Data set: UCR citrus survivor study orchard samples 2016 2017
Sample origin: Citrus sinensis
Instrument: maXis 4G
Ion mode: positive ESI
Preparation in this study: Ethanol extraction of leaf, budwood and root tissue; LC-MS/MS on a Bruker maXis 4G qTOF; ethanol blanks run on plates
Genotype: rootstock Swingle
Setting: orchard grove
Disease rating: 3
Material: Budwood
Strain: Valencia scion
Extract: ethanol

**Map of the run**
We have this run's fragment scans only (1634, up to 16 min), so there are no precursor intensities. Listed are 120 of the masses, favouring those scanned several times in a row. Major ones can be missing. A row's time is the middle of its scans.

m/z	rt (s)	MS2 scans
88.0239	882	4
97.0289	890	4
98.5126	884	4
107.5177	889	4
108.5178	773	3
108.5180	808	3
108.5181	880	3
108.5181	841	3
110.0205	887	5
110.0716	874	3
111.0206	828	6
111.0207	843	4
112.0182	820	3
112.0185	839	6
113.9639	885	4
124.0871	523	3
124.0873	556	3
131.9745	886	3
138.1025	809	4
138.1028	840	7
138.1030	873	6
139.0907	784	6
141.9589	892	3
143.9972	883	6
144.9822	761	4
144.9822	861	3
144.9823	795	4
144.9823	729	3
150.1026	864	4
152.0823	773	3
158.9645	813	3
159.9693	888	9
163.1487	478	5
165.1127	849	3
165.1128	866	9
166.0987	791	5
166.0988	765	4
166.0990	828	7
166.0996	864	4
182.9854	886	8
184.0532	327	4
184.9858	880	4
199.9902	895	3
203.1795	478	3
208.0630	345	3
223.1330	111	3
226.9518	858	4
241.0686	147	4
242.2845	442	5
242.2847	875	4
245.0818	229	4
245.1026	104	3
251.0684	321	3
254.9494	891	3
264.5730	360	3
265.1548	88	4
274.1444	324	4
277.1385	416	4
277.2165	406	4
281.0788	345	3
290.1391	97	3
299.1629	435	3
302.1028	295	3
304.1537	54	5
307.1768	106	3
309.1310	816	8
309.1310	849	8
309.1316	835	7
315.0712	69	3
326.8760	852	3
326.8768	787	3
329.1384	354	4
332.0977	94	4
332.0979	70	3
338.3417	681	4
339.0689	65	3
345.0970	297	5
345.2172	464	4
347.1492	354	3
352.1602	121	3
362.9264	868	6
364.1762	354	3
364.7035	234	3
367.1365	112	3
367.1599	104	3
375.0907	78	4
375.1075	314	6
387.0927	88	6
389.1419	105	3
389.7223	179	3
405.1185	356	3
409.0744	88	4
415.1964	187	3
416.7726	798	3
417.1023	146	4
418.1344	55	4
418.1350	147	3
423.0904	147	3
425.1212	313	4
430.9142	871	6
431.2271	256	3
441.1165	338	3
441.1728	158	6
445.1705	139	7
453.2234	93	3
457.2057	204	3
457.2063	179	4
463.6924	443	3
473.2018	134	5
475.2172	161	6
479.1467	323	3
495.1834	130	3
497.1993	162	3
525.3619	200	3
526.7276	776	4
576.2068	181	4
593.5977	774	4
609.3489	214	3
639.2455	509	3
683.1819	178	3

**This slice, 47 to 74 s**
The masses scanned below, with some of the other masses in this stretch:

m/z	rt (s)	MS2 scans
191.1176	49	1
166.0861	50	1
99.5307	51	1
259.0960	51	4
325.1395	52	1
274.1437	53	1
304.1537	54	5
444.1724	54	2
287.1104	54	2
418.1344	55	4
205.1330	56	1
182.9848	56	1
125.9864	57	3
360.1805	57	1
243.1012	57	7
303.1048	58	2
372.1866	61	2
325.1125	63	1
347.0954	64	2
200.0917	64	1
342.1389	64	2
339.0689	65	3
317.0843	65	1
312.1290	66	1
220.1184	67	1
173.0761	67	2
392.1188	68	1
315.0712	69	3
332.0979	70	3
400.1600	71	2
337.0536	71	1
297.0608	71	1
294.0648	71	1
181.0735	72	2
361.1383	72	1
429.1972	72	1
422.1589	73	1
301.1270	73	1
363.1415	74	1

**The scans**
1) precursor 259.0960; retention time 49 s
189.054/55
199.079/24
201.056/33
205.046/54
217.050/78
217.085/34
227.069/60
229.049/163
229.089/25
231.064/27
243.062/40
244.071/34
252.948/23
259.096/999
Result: Likely formula C15H14O4 ([M+H]+, ion C15H15O4+).
Peaks: 189.054 = C11H9O3+ loss of C4H6O; 201.056 = C12H9O3+ loss of C3H6O; 217.050 = C12H9O4+ loss of C3H6; 217.085 = C13H13O3+ loss of C2H2O; 227.069 = C14H11O3+ loss of CH4O; 229.049 = C13H9O4+ loss of C2H6; 231.064 = C13H11O4+ loss of C2H4; 259.096 = precursor
Candidates for C15H14O4 [M+H]+, with the chance of each: Xanthoxyletin, COc1c2c(cc3oc(=O)ccc13)OC(C)(C)C=C2: 24%; 5-Methoxyseselin, COc1cc2c(c3oc(=O)ccc13)C=CC(C)(C)O2: 7%; not listed: 69%

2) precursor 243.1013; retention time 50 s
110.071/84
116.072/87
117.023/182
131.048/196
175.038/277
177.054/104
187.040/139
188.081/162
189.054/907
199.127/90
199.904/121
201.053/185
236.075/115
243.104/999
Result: Precursor loses C3H6 to 201.053, C5H8 to 175.038. No formula scored well. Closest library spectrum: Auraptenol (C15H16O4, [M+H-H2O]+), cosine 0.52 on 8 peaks; too weak to name it.

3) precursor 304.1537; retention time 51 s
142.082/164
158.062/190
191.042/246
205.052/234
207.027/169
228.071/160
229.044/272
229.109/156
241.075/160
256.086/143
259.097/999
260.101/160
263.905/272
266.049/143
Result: Best ion formula, uncertain: C17H22NO4+. This scan alone may not settle the call. Much of the strong signal is not assigned to this ion.

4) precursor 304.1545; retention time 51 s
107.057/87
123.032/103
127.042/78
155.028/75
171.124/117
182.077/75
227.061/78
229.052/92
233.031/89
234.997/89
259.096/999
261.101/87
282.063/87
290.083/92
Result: Best ion formula, uncertain: C17H22NO4+.
Peaks: 259.096 = C15H15O4+ loss of C2H7N

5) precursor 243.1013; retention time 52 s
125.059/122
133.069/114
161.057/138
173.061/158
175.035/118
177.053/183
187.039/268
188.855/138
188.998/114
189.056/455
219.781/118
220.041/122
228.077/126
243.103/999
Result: Composition C15H15O3+; not identified further.

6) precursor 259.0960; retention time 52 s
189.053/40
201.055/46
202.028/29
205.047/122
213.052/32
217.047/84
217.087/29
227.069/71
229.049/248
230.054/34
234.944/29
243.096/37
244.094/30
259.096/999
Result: Composition C15H15O4+; not identified further. This scan alone may not settle the call.

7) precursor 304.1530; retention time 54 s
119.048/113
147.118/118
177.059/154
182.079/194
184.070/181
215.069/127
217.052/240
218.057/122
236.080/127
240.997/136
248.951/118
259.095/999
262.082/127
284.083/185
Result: Best ion formula, uncertain: C17H22NO4+. This scan alone may not settle the call.

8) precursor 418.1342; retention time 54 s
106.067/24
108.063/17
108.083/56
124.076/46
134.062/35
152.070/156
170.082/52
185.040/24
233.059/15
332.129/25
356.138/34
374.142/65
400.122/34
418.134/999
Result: Likely formula C17H23NO11 ([M+H]+, ion C17H24NO11+).
Peaks: 124.076 = C7H10NO+; 152.070 = C8H10NO2+; 170.082 = C8H12NO3+; 374.142 = C16H24NO9+ loss of CO2; 400.122 = C17H22NO10+ loss of H2O; 418.134 = precursor
Candidates for C17H23NO11 [M+H]+, with the chance of each: Cc1ncc(COC2OC(COC(=O)CC(=O)O)C(O)C(O)C2O)c(CO)c1O: 44%; not listed: 56%

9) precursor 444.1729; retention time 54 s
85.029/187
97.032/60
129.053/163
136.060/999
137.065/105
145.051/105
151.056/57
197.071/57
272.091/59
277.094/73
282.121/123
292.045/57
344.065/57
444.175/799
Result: Likely formula C17H25N5O9 ([M+H]+, ion C17H26N5O9+). This scan alone may not settle the call.
Peaks: 85.029 = C4H5O2+; 197.071 = C12H9N2O+; 272.091 = C15H14NO4+; 444.175 = precursor
Candidates for C17H25N5O9 [M+H]+, with the chance of each: COC1C(OC2OC(CO)C(O)C(O)C2O)C(CO)OC1n1cnc2c(N)ncnc21 (in silico): 5%; COC1C(CO)OC(n2cnc3c(N)ncnc32)C1OC1OC(CO)C(O)C(O)C1O (in silico): 5%; not listed: 90%

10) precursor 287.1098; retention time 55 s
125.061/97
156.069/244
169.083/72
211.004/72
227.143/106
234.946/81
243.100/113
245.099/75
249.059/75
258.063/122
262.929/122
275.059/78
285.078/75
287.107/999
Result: Precursor loses C2H2O to 245.099. Fragments with one fitting formula: 125.061 C7H9O2+. No formula scored well. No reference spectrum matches.

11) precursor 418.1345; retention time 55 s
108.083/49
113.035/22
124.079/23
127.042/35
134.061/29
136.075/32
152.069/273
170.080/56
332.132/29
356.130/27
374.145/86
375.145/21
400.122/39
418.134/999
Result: Best ion formula, uncertain: C17H24NO11+.
Peaks: 136.075 = C8H10NO+; 152.069 = C8H10NO2+; 170.080 = C8H12NO3+; 332.132 = C14H22NO8+ loss of C3H2O3; 374.145 = C16H24NO9+ loss of CO2; 400.122 = C17H22NO10+ loss of H2O; 418.134 = precursor
Candidates for C17H23NO11 [M+H]+, with the chance of each: Cc1ncc(COC2OC(COC(=O)CC(=O)O)C(O)C(O)C2O)c(CO)c1O: 38%; not listed: 62%

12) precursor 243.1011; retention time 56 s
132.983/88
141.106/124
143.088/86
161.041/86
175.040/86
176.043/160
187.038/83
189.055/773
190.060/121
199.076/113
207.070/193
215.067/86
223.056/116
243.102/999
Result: Composition C15H15O3+; not identified further.

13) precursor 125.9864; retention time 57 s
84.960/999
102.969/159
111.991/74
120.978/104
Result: Reads as calcium adduct ion (CaC3H4NO2+).

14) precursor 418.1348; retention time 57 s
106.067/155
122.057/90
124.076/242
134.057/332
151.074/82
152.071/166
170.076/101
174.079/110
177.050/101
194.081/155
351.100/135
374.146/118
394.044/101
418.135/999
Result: Composition C17H24NO11+; not identified further. This scan alone may not settle the call.

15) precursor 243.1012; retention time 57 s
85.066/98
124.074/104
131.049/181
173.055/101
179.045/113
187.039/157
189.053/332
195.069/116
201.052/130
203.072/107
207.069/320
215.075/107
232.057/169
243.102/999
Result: Precursor loses C4H8 to 187.039. No formula scored well. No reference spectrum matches.

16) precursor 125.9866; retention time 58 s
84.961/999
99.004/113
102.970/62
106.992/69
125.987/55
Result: Reads as calcium adduct ion (CaC3H4NO2+).

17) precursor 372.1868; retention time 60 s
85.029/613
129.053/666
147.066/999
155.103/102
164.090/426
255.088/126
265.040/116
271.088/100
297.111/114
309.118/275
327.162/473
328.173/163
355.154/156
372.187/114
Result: Best ion formula, uncertain: C14H30NO10+.
Peaks: 85.029 = C4H5O2+; 147.066 = C6H11O4+; 164.090 = C6H14NO4+; 309.118 = C12H21O9+; 327.162 = C13H27O9+ loss of CH3NO; 372.187 = precursor

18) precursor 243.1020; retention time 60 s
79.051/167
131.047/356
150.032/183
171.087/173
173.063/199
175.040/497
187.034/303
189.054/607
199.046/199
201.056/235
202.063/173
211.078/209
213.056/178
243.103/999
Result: Composition C15H15O3+; not identified further.

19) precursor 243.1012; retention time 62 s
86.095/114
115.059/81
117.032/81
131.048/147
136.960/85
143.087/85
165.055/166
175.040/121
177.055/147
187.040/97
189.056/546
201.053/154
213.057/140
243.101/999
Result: Precursor loses C3H6 to 201.053, C4H8 to 187.040, C5H8 to 175.040, C6H6 to 165.055. Fragments with one fitting formula: 86.095 C5H12N+. Often a marker: 86.095 (leucine or isoleucine immonium); isomers are possible. No formula scored well. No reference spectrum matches.

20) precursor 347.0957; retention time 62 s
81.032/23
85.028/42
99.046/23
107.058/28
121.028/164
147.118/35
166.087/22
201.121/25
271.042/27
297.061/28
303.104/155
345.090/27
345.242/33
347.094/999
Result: Best ion formula, uncertain: C12H20NaO10+. This scan alone may not settle the call.

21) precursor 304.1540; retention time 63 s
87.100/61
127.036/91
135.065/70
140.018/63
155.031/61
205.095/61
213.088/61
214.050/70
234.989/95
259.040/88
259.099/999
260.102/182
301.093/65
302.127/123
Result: Best ion formula, uncertain: C17H22NO4+. Much of the strong signal is not assigned to this ion.

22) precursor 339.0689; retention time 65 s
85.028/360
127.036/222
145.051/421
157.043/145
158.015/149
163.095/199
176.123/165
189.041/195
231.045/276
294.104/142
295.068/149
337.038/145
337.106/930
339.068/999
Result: Best ion formula, uncertain: C15H15O9+. This scan alone may not settle the call. Much of the strong signal is not assigned to this ion.

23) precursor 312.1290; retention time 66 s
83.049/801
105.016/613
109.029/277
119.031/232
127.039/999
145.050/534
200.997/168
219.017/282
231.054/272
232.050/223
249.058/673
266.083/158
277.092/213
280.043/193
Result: Best ion formula, uncertain: C11H22NO9+. Much of the strong signal is not assigned to this ion.

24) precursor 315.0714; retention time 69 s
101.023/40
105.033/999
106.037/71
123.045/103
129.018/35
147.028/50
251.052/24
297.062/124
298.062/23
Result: Tentatively 2-benzoyloxy-3,4,5-trihydroxyhexanedioic acid, O=C(OC(C(=O)O)C(O)C(O)C(O)C(=O)O)c1ccccc1 (C13H14O9, [M+H]+).
Peaks: 101.023 = C4H5O3+; 105.033 = C7H5O+; 123.045 = C7H7O2+ loss of C6H8O7; 147.028 = C5H7O5+ loss of C8H8O4; 297.062 = C13H13O8+ loss of H2O
Candidates for C13H14O9 [M+H]+, with the chance of each: 2-benzoyloxy-3,4,5-trihydroxyhexanedioic acid, O=C(OC(C(=O)O)C(O)C(O)C(O)C(=O)O)c1ccccc1: 65%; not listed: 35%

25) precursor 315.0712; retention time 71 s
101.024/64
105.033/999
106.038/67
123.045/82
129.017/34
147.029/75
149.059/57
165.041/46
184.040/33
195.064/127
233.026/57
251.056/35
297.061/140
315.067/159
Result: Tentatively 2-benzoyloxy-3,4,5-trihydroxyhexanedioic acid, O=C(OC(C(=O)O)C(O)C(O)C(O)C(=O)O)c1ccccc1 (C13H14O9, [M+H]+).
Peaks: 101.024 = C4H5O3+; 105.033 = C7H5O+; 123.045 = C7H7O2+ loss of C6H8O7; 147.029 = C5H7O5+ loss of C8H8O4; 149.059 = C9H9O2+ loss of C4H6O7; 195.064 = C10H11O4+ loss of C3H4O5; 297.061 = C13H13O8+ loss of H2O
Candidates for C13H14O9 [M+H]+, with the chance of each: 2-benzoyloxy-3,4,5-trihydroxyhexanedioic acid, O=C(OC(C(=O)O)C(O)C(O)C(O)C(=O)O)c1ccccc1: 63%; not listed: 37%

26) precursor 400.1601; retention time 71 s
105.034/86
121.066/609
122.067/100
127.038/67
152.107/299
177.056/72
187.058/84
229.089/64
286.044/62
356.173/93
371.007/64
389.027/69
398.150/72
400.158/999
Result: Likely formula C18H25NO9 ([M+H]+, ion C18H26NO9+). This scan alone may not settle the call.
Peaks: 105.034 = C7H5O+; 121.066 = C8H9O+; 127.038 = C6H7O3+; 152.107 = C9H14NO+; 229.089 = C7H17O8+ loss of C11H9NO; 356.173 = C17H26NO7+ loss of CO2; 400.158 = precursor
Candidates for C18H25NO9 [M+H]+, with the chance of each: CNCCc1ccc(OC2OC(COC(=O)CC(=O)O)C(O)C(O)C2O)cc1 (in silico): 20%; not listed: 80%

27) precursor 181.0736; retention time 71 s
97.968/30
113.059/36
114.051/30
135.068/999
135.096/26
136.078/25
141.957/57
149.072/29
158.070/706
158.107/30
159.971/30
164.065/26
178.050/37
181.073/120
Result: Best ion formula, uncertain: C10H10N2Na+. This ion alone may not settle the call.

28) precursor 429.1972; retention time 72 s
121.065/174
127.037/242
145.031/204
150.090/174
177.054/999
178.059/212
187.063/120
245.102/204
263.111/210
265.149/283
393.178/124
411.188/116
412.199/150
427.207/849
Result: Precursor loses H2O to 411.188, 2 H2O to 393.178. No formula scored well. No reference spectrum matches.

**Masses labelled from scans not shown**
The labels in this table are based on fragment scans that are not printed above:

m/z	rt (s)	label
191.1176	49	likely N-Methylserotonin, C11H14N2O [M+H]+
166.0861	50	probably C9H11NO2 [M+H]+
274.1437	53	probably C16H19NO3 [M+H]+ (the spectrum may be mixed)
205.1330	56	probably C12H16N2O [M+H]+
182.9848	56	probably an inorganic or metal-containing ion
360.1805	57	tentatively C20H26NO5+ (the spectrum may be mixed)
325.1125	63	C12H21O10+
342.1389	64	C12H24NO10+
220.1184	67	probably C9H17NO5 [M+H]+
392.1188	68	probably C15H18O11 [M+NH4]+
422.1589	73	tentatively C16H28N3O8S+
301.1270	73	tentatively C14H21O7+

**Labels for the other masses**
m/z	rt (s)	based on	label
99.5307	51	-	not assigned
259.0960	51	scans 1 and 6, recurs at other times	probably C15H14O4 [M+H]+ (perhaps background, or a peak's tail)
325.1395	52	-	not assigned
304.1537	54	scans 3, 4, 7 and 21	tentatively C17H22NO4+ (the spectrum may be mixed)
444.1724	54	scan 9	probably C17H25N5O9 [M+H]+
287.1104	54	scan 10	not assigned
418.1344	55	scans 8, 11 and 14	probably C17H23NO11 [M+H]+
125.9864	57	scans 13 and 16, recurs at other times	probably a calcium adduct ion (perhaps background, or a peak's tail)
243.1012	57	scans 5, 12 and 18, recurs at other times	probably C15H15O3+ (perhaps background, or a peak's tail)
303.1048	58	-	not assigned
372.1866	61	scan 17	tentatively C14H30NO10+
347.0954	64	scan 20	tentatively C12H20NaO10+
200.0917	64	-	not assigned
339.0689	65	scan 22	tentatively C15H15O9+ (the spectrum may be mixed)
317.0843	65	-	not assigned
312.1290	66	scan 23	tentatively C11H22NO9+ (the spectrum may be mixed)
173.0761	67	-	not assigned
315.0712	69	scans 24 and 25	tentatively 2-benzoyloxy-3,4,5-trihydroxyhexanedioic acid, C13H14O9 [M+H]+
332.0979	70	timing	probably [M+NH4]+ of the molecule that gives 315.0712 (C13H14O9)
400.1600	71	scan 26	probably C18H25NO9 [M+H]+
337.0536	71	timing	probably [M+Na]+ of the molecule that gives 315.0712 (C13H14O9)
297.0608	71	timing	probably [M+H-H2O]+ of the molecule that gives 315.0712 (C13H14O9)
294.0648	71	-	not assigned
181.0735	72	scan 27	tentatively C10H10N2Na+
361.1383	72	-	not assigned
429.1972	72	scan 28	not assigned
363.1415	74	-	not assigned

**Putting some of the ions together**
- At 69 s, 4 masses probably come from one molecule, tentatively 2-benzoyloxy-3,4,5-trihydroxyhexanedioic acid (C13H14O9): 315.0712 [M+H]+, 337.0536 [M+Na]+, 332.0979 [M+NH4]+ and 297.0608 [M+H-H2O]+.